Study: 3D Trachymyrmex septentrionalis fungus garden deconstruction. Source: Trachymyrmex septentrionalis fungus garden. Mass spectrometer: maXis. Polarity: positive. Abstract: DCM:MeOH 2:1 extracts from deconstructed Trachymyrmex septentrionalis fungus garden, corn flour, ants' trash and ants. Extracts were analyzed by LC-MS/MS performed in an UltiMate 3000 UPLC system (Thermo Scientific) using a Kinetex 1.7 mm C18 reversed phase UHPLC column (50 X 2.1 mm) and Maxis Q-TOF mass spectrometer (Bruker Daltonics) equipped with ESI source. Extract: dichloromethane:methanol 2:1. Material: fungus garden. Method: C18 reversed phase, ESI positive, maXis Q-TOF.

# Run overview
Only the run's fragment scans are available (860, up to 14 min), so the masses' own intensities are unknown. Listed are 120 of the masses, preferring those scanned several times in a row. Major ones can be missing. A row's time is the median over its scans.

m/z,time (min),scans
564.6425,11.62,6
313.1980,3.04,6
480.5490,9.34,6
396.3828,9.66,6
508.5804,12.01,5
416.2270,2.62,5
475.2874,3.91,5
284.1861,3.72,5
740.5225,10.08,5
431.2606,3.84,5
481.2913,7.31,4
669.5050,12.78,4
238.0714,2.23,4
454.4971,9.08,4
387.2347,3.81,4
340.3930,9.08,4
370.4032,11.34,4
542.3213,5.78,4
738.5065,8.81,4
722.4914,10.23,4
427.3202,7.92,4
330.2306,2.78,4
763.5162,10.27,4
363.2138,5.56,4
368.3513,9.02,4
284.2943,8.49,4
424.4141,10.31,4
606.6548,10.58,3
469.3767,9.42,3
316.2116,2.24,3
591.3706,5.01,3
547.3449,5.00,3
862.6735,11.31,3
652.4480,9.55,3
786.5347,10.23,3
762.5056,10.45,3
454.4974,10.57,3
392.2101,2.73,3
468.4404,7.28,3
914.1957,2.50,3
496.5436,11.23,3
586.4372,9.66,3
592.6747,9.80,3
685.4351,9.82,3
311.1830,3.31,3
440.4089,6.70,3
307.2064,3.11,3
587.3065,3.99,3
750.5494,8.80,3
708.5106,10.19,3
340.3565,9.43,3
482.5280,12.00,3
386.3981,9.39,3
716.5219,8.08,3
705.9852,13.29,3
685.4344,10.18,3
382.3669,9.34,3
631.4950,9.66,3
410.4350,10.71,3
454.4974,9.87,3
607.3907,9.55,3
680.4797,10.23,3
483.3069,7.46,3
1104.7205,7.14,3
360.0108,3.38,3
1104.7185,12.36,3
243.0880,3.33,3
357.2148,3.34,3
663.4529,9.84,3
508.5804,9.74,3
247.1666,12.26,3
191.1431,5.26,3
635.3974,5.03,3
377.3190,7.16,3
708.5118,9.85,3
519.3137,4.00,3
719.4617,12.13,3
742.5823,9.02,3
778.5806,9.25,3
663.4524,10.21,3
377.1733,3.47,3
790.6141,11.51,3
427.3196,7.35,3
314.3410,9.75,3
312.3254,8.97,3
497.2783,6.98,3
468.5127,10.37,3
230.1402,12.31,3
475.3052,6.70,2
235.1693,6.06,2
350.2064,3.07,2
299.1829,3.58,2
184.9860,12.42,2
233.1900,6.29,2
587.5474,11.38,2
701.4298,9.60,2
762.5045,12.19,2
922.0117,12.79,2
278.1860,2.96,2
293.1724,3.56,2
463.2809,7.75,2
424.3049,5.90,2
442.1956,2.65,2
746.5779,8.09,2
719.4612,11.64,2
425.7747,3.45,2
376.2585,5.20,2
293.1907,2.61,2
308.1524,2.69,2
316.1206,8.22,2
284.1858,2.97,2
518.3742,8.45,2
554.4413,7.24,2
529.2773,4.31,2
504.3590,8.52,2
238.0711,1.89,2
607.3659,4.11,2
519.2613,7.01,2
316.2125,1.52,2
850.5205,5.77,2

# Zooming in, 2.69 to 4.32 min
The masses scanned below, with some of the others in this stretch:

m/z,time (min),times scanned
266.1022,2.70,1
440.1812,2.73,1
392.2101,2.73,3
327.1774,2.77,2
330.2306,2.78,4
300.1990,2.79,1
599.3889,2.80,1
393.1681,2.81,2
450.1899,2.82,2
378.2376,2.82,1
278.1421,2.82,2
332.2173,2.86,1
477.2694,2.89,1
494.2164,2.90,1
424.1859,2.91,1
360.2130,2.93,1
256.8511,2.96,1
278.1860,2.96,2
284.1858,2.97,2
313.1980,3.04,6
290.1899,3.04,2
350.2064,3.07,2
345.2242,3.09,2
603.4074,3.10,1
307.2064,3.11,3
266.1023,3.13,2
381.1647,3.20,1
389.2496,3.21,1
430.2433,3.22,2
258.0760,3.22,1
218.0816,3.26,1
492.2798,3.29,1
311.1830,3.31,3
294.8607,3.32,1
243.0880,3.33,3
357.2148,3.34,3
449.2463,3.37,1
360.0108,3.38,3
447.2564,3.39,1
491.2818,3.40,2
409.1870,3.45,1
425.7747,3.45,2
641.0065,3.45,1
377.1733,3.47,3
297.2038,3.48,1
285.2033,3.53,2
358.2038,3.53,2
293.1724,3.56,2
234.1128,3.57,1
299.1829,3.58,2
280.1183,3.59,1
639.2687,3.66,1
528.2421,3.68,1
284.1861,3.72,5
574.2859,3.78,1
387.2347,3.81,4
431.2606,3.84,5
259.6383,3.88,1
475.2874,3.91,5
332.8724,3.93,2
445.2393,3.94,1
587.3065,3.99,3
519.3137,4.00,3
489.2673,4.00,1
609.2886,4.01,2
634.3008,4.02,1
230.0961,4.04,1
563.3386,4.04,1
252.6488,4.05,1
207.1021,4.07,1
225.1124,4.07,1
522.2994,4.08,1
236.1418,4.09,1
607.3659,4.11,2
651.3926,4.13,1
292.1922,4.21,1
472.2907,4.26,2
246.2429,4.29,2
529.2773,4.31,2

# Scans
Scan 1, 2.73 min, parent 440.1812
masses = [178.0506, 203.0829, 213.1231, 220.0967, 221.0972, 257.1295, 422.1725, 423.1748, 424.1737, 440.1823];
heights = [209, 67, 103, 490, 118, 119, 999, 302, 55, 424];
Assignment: Composition C23H26N3O6+; not identified further.
Fragment ions:
- 440.1823: precursor
- 422.1725: C23H24N3O5+ loss of H2O
- 257.1295: C15H17N2O2+
- 220.0967: C12H14NO3+
- 213.1231: C10H17N2O3+
- 203.0829: C11H11N2O2+
- 178.0506: C9H8NO3+

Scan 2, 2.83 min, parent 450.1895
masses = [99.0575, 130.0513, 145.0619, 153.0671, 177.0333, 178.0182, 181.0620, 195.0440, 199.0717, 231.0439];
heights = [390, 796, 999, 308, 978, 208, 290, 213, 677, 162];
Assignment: Ion C18H32N3O8S+, likely [M+H]+ of C18H31N3O8S; structure open. Class: Carboxylic acids and derivatives.
Fragment ions:
- 199.0717: C8H11N2O4+
- 181.0620: C8H9N2O3+
- 178.0182: C5H8NO4S+
- 153.0671: C7H9N2O2+
- 145.0619: C5H9N2O3+
- 130.0513: C5H8NO3+

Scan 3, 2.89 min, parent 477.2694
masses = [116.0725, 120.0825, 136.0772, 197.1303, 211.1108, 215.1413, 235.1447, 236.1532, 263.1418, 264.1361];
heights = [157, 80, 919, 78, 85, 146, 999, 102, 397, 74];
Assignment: Ion C24H37N4O6+, likely [M+H]+ of C24H36N4O6; structure open. Class: Carboxylic acids and derivatives.
Possible structures for C24H36N4O6 [M+H]+ (probability):
- 0.19 CC(C)C(NC(=O)C(N)Cc1ccc(O)cc1)C(=O)NC(C(=O)N1CCCC1C(=O)O)C(C)C (in silico)
- 0.81 not listed
Fragment ions:
- 264.1361: C13H18N3O3+
- 263.1418: C14H19N2O3+
- 236.1532: C13H20N2O2+•
- 235.1447: C13H19N2O2+
- 215.1413: C13H17N3+•
- 197.1303: C10H17N2O2+
- 136.0772: C8H10NO+

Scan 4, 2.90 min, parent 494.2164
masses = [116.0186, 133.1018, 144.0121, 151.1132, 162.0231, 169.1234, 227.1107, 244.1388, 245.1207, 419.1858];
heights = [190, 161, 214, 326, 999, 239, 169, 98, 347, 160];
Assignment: Ion C20H36N3O9S+, likely [M+H]+ of C20H35N3O9S; structure open. Class: Carboxylic acids and derivatives.
Possible structures for C20H35N3O9S [M+H]+ (probability):
- 0.18 NC(CCC(=O)NC(CSC(CCCCCCCO)CC(=O)O)C(=O)NCC(=O)O)C(=O)O (in silico)
- 0.82 not listed
Fragment ions:
- 419.1858: C18H31N2O7S+ loss of C2H5NO2
- 245.1207: C12H21O3S+
- 244.1388: C12H22NO2S+
- 227.1107: C12H19O2S+
- 169.1234: C10H17O2+
- 162.0231: C5H8NO3S+
- 151.1132: C10H15O+
- 144.0121: C5H6NO2S+
- 133.1018: C10H13+

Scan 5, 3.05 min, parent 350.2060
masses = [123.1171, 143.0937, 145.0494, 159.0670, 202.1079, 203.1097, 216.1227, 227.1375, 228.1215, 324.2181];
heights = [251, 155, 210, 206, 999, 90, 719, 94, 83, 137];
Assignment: By mass alone: 123.1171 C9H15+.

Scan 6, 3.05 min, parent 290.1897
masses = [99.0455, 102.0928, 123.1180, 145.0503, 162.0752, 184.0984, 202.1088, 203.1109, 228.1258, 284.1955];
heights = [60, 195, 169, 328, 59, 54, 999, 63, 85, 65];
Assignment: By mass alone: 123.1180 C9H15+, 102.0928 C5H12NO+.

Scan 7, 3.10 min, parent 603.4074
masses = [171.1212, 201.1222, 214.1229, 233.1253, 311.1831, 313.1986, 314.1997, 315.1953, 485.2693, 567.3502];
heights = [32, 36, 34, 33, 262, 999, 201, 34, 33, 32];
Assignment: Unknown.

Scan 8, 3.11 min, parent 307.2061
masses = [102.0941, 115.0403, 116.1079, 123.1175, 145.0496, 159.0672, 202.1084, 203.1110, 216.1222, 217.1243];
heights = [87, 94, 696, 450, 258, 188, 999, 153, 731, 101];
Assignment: By mass alone: 123.1175 C9H15+, 116.1079 C6H14NO+.

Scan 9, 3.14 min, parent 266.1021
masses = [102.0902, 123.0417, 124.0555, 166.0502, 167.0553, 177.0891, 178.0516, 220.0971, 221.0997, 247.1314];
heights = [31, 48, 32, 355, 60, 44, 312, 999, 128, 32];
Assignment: Ion C13H16NO5+, likely [M+H]+ of C13H15NO5; structure open. A better scan would help confirm this.
Fragment ions:
- 220.0971: C12H14NO3+ loss of CH2O2
- 178.0516: C9H8NO3+ loss of C4H8O2
- 166.0502: C8H8NO3+

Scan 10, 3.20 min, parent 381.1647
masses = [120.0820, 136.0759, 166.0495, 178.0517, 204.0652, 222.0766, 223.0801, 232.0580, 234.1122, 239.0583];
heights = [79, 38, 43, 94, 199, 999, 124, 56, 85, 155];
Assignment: Ion C18H25N2O7+, likely [M+H]+ of C18H24N2O7; structure open. Class: Carboxylic acids and derivatives.
Fragment ions:
- 234.1122: C13H16NO3+
- 222.0766: C11H12NO4+
- 204.0652: C11H10NO3+
- 178.0517: C9H8NO3+
- 166.0495: C8H8NO3+
- 120.0820: C8H10N+

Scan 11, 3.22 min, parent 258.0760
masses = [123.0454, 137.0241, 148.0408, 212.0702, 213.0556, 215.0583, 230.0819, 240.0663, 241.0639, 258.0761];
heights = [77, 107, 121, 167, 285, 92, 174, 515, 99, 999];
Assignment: Ion C14H12NO4+, likely [M+H]+ of C14H11NO4; structure open.
Possible structures for C14H11NO4 [M+H]+ (probability):
- 0.15 Clitocybin A, O=C1c2cc(O)cc(O)c2CN1c1ccc(O)cc1
- 0.85 not listed
Fragment ions:
- 258.0761: precursor
- 240.0663: C14H10NO3+ loss of H2O
- 230.0819: C13H12NO3+ loss of CO
- 213.0556: C13H9O3+ loss of CH3NO
- 212.0702: C13H10NO2+ loss of CH2O2
- 148.0408: C8H6NO2+
- 137.0241: C7H5O3+
- 123.0454: C7H7O2+

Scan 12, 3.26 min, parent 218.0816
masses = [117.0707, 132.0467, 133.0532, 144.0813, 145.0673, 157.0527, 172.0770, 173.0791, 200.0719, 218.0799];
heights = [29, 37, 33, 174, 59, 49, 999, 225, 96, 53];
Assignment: Ion C12H12NO3+, likely [M+H]+ of C12H11NO3; structure open.
Fragment ions:
- 218.0799: precursor
- 200.0719: C12H10NO2+ loss of H2O
- 172.0770: C11H10NO+ loss of CH2O2
- 144.0813: C10H10N+ loss of C2H2O3

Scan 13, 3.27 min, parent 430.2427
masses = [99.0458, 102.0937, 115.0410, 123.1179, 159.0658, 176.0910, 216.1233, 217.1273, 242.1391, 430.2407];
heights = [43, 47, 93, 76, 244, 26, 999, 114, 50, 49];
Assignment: Likely COC(=O)CCC(=O)OCCN1C(C)(C)CC(OC(=O)CCC(=O)OC)CC1(C)C (C21H35NO8, [M+H]+). Class: Carboxylic acids and derivatives.
Possible structures for C21H35NO8 [M+H]+ (probability):
- 0.78 COC(=O)CCC(=O)OCCN1C(C)(C)CC(OC(=O)CCC(=O)OC)CC1(C)C
- 0.22 not listed
Fragment ions:
- 430.2407: precursor
- 242.1391: C12H20NO4+
- 216.1233: C10H18NO4+
- 159.0658: C7H11O4+ (*CCOC(=O)CCC(=O)OC)
- 123.1179: C9H15+

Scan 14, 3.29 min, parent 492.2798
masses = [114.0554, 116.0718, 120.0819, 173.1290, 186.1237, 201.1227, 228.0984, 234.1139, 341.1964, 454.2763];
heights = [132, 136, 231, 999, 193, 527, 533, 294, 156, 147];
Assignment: By mass alone: 120.0819 C8H10N+, 116.0718 C5H10NO2+, 114.0554 C5H8NO2+.

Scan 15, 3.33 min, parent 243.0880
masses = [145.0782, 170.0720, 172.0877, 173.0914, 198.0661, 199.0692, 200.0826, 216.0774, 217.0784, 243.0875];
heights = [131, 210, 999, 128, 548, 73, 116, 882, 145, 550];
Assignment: C12H10N4O2, seen as [M+H]+. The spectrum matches lumichrome, [nH]1c(=O)[nH]c2nc3cc(C)c(C)cc3nc2c1=O (MSI level 2). Belongs to Organoheterocyclic compounds / Pteridines and derivatives.
Fragment ions:
- 243.0875: precursor
- 216.0774: C11H10N3O2+ loss of HCN
- 200.0826: C11H10N3O+ loss of HNCO
- 198.0661: C11H8N3O+ loss of CH3NO
- 172.0877: C10H10N3+ loss of C2HNO2
- 170.0720: C10H8N3+ loss of C2H3NO2

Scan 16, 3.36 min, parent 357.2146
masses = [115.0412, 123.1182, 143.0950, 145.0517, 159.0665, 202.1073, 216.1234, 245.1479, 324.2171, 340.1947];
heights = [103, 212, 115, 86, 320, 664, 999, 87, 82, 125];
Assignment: Likely magnesium adduct ion: MgC17H34N2O2Cl+.

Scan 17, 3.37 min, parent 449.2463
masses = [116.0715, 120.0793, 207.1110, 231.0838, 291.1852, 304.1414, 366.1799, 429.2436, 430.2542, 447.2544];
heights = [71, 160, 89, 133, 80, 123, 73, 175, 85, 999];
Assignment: Losses from the precursor: HF to 429.2436. By mass alone: 116.0715 C5H10NO2+.

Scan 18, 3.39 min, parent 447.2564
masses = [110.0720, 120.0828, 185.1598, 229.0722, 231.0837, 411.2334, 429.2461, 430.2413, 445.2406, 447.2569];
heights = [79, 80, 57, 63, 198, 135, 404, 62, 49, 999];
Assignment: Ion C20H40NaO9+, likely [M+Na]+ of C20H40O9; structure open. A better scan would help confirm this.
Fragment ions:
- 447.2569: precursor
- 429.2461: C20H38NaO8+ loss of H2O
- 231.0837: C8H16NaO6+
- 229.0722: C10H13O6+

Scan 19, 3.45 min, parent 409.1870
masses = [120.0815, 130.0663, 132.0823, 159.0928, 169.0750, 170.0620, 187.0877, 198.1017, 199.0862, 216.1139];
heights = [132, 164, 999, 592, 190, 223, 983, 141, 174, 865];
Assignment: Composition C22H25N4O4+; not identified further. Class: Carboxylic acids and derivatives.
Fragment ions:
- 216.1139: C12H14N3O+
- 199.0862: C12H11N2O+
- 198.1017: C9H14N2O3+•
- 187.0877: C11H11N2O+
- 169.0750: C8H11NO3+•
- 159.0928: C10H11N2+
- 132.0823: C9H10N+
- 130.0663: C9H8N+
- 120.0815: C8H10N+

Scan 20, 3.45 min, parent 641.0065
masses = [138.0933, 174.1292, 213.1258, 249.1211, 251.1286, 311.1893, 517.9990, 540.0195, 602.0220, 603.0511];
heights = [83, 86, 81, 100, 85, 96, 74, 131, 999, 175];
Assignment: By mass alone: 174.1292 C12H16N+.

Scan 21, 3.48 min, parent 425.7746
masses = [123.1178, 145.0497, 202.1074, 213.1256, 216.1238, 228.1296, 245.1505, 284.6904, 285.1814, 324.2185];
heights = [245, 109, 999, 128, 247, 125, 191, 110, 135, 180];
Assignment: By mass alone: 123.1178 C9H15+.

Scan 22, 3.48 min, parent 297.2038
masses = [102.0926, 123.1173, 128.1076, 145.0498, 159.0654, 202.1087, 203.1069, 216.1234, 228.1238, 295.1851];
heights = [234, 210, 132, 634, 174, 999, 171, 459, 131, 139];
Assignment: By mass alone: 102.0926 C5H12NO+.

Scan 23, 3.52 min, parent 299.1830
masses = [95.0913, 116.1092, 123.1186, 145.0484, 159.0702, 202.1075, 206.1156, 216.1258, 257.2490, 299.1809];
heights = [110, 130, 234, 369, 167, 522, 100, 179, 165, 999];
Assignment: No confident match or formula.

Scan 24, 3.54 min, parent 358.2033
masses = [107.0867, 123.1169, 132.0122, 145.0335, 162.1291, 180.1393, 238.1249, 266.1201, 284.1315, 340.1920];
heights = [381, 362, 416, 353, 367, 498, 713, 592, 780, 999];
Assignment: Ion C18H32NO4S+, likely [M+H]+ of C18H31NO4S; structure open.
Fragment ions:
- 284.1315: C14H22NO3S+ loss of C4H10O
- 180.1393: C11H18NO+
- 162.1291: C11H16N+
- 132.0122: C4H6NO2S+
- 123.1169: C9H15+
- 107.0867: C8H11+

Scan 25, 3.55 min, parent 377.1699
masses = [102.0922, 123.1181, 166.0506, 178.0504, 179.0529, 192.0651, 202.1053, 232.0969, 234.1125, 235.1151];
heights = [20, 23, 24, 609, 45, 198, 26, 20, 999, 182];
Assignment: Ion C19H25N2O6+, likely [M+H]+ of C19H24N2O6; structure open. Class: Carboxylic acids and derivatives.
Possible structures for C19H24N2O6 [M+H]+ (probability):
- 0.18 CC(C)CC(C(=O)N1CCCC1C(=O)O)N1Cc2c(O)cc(O)cc2C1=O (in silico)
- 0.82 not listed
Fragment ions:
- 234.1125: C13H16NO3+
- 192.0651: C10H10NO3+
- 178.0504: C9H8NO3+

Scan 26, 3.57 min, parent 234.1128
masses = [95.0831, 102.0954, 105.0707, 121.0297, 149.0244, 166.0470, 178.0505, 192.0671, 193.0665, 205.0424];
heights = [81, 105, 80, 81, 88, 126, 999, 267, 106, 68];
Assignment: Ion C13H16NO3+, likely [M+H]+ of C13H15NO3; structure open.
Fragment ions:
- 192.0671: C10H10NO3+ loss of C3H6
- 178.0505: C9H8NO3+ loss of C4H8
- 149.0244: C8H5O3+ loss of C5H11N
- 121.0297: C7H5O2+
- 105.0707: C8H9+

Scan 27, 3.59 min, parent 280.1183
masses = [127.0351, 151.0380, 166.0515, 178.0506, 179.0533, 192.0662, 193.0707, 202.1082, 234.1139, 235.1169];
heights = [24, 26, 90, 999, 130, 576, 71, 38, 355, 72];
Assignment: Ion C14H18NO5+, likely [M+H]+ of C14H17NO5; structure open. Class: Carboxylic acids and derivatives.
Possible structures for C14H17NO5 [M+H]+ (probability):
- 0.22 CC(C)CC(C(=O)O)N1Cc2c(O)cc(O)cc2C1=O (in silico)
- 0.78 not listed
Fragment ions:
- 234.1139: C13H16NO3+ loss of CH2O2
- 192.0662: C10H10NO3+ loss of C4H8O2
- 178.0506: C9H8NO3+
- 166.0515: C8H8NO3+

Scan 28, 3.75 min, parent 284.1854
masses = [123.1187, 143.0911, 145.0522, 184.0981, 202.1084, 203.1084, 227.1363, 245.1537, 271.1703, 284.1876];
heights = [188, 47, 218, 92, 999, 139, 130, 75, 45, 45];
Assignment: Tentative composition C15H26NO4+.
Fragment ions:
- 284.1876: precursor
- 203.1084: C13H15O2+
- 202.1084: C9H16NO4+ loss of C6H10
- 184.0981: C9H14NO3+
- 145.0522: C9H7NO+•

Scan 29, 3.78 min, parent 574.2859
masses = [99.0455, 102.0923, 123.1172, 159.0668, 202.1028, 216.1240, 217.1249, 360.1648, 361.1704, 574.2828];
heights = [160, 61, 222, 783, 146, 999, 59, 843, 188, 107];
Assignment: Tentative composition C27H44NO12+.
Fragment ions:
- 574.2828: precursor
- 360.1648: C16H26NO8+
- 216.1240: C10H18NO4+
- 159.0668: C7H11O4+
- 123.1172: C9H15+
- 102.0923: C5H12NO+
- 99.0455: C5H7O2+

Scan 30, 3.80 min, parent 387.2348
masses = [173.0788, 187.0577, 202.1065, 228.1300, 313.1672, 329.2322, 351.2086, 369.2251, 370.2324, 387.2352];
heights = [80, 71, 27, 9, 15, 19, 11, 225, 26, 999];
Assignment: Ion C18H36NaO7+, likely [M+Na]+ of C18H36O7; structure open. Class: Fatty Acyls.
Possible structures for C18H36O7 [M+Na]+ (probability):
- 0.15 [(2R,3R,4R,5S)-2,3,4,5,6-pentahydroxyhexyl] dodecanoate, CCCCCCCCCCCC(=O)OCC(O)C(O)C(O)C(O)CO
- 0.15 CCCCCCCCCCCC(=O)OC(CO)C(O)C(O)C(O)CO
- 0.05 CCCCCCCCCCCC(=O)OC(C(O)CO)C(O)C(O)CO
- 0.65 not listed
Fragment ions:
- 387.2352: precursor
- 369.2251: C18H34NaO6+ loss of H2O
- 187.0577: C6H12NaO5+
- 173.0788: C6H14NaO4+

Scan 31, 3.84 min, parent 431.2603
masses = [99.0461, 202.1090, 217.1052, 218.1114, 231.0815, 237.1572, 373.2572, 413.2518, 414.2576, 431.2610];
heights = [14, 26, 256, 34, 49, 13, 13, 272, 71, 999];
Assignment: Ion C20H40NaO8+, likely [M+Na]+ of C20H40O8; structure open.
Fragment ions:
- 431.2610: precursor
- 413.2518: C20H38NaO7+ loss of H2O
- 217.1052: C8H18NaO5+

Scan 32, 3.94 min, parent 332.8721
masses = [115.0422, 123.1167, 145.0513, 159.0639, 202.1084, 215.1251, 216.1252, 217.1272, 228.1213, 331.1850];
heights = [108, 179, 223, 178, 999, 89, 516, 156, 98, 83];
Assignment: By mass alone: 123.1167 C9H15+.

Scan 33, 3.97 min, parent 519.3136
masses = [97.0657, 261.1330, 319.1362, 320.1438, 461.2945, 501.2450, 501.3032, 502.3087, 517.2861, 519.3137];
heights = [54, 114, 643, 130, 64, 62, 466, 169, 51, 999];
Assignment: Losses from the precursor: H2O to 501.3032. By mass alone: 97.0657 C6H9O+.

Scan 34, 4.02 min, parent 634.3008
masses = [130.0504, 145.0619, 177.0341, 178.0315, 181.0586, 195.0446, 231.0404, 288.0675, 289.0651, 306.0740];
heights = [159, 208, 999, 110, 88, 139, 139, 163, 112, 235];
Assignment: Tentative composition C28H48N3O11S+. A better scan would help confirm this.
Fragment ions:
- 306.0740: C13H12N3O6+
- 231.0404: C11H7N2O4+
- 145.0619: C5H9N2O3+
- 130.0504: C5H8NO3+

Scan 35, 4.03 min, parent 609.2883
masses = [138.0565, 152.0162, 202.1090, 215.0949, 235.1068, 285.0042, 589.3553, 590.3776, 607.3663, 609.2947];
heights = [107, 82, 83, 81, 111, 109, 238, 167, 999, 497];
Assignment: Composition C30H42N4NaO8+; not identified further. A better scan would help confirm this. Much of the strong signal is not assigned to this ion.

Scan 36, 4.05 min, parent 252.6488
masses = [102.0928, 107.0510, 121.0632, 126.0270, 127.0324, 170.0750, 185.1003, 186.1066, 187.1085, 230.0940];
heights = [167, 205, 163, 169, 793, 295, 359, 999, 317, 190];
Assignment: Unassigned.

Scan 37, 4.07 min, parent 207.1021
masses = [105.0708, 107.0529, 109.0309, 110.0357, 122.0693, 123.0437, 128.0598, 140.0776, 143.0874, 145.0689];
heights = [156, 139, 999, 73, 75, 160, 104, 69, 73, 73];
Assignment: Composition C12H15O3+; not identified further. A better scan would help confirm this. Much of the strong signal is not assigned to this ion.

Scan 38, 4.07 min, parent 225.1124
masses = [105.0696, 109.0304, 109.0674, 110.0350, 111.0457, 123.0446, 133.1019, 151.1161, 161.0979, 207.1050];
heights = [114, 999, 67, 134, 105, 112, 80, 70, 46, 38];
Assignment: Composition C12H17O4+; not identified further. A better scan would help confirm this. Much of the strong signal is not assigned to this ion.

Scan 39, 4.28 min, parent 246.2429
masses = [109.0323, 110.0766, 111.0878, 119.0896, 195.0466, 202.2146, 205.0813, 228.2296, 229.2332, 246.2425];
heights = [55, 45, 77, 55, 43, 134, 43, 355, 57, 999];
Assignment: Tentative composition C14H32NO2+. A better scan would help confirm this.

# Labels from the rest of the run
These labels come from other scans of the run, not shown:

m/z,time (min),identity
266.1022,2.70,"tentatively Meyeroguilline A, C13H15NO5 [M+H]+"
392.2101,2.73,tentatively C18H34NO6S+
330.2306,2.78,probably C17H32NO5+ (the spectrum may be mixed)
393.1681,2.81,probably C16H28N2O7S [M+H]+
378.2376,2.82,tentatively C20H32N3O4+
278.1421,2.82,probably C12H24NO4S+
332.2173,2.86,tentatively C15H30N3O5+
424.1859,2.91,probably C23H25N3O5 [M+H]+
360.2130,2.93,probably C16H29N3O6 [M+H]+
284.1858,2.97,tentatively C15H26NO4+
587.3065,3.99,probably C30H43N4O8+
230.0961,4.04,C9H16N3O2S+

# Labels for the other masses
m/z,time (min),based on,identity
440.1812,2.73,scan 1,C23H26N3O6+
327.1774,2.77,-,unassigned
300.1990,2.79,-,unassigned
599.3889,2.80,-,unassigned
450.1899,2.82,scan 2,probably C18H31N3O8S [M+H]+
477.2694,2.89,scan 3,probably C24H36N4O6 [M+H]+
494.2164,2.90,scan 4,probably C20H35N3O9S [M+H]+
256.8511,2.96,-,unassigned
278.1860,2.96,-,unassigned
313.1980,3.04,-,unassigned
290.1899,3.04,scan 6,unassigned
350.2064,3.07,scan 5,unassigned
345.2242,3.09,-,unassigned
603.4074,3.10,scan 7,unassigned
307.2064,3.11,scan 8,unassigned
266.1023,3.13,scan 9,probably C13H15NO5 [M+H]+
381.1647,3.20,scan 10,probably C18H24N2O7 [M+H]+
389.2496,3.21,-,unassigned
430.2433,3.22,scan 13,"likely COC(=O)CCC(=O)OCCN1C(C)(C)CC(OC(=O)CCC(=O)OC)CC1(C)C, C21H35NO8 [M+H]+, usually a lab contaminant"
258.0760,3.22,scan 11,probably C14H11NO4 [M+H]+
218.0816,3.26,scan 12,probably C12H11NO3 [M+H]+
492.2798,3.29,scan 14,unassigned
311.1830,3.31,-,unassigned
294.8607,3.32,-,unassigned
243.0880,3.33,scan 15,"putatively lumichrome, C12H10N4O2 [M+H]+"
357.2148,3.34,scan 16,probably a magnesium adduct ion
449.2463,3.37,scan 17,unassigned
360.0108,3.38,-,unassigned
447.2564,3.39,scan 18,probably C20H40O9 [M+Na]+
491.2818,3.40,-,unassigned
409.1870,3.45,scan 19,C22H25N4O4+
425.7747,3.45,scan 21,unassigned
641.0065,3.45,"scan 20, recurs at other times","unassigned (perhaps background, or a peak's tail)"
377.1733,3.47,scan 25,probably C19H24N2O6 [M+H]+
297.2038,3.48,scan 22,unassigned
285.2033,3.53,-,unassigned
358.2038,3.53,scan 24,probably C18H31NO4S [M+H]+
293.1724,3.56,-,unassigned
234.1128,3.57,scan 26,probably C13H15NO3 [M+H]+
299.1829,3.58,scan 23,unassigned
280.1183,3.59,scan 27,probably C14H17NO5 [M+H]+
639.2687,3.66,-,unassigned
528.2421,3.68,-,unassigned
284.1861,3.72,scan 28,tentatively C15H26NO4+
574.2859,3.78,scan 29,tentatively C27H44NO12+
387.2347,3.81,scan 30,"probably C18H36O7 [M+Na]+, in a PEG-type series, so probably a contaminant"
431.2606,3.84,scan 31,"probably C20H40O8 [M+Na]+, in a PEG-type series, so probably a contaminant"
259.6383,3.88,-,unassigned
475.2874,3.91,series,"probably an ethoxylated polymer, in a series with steps of C2H4O"
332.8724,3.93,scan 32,unassigned
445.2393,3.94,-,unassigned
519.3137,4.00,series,"probably an ethoxylated polymer, in a series with steps of C2H4O"
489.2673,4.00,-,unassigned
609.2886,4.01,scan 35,probably C30H42N4NaO8+ (the spectrum may be mixed)
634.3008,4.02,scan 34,tentatively C28H48N3O11S+
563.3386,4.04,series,"probably an ethoxylated polymer, in a series with steps of C2H4O"
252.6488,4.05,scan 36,unassigned
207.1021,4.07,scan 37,probably C12H15O3+ (the spectrum may be mixed)
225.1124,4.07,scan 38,probably C12H17O4+ (the spectrum may be mixed)
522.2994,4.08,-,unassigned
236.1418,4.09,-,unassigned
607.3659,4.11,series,"probably an ethoxylated polymer, in a series with steps of C2H4O"
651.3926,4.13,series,"probably an ethoxylated polymer, in a series with steps of C2H4O"
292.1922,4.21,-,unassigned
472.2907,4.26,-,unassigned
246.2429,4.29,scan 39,tentatively C14H32NO2+
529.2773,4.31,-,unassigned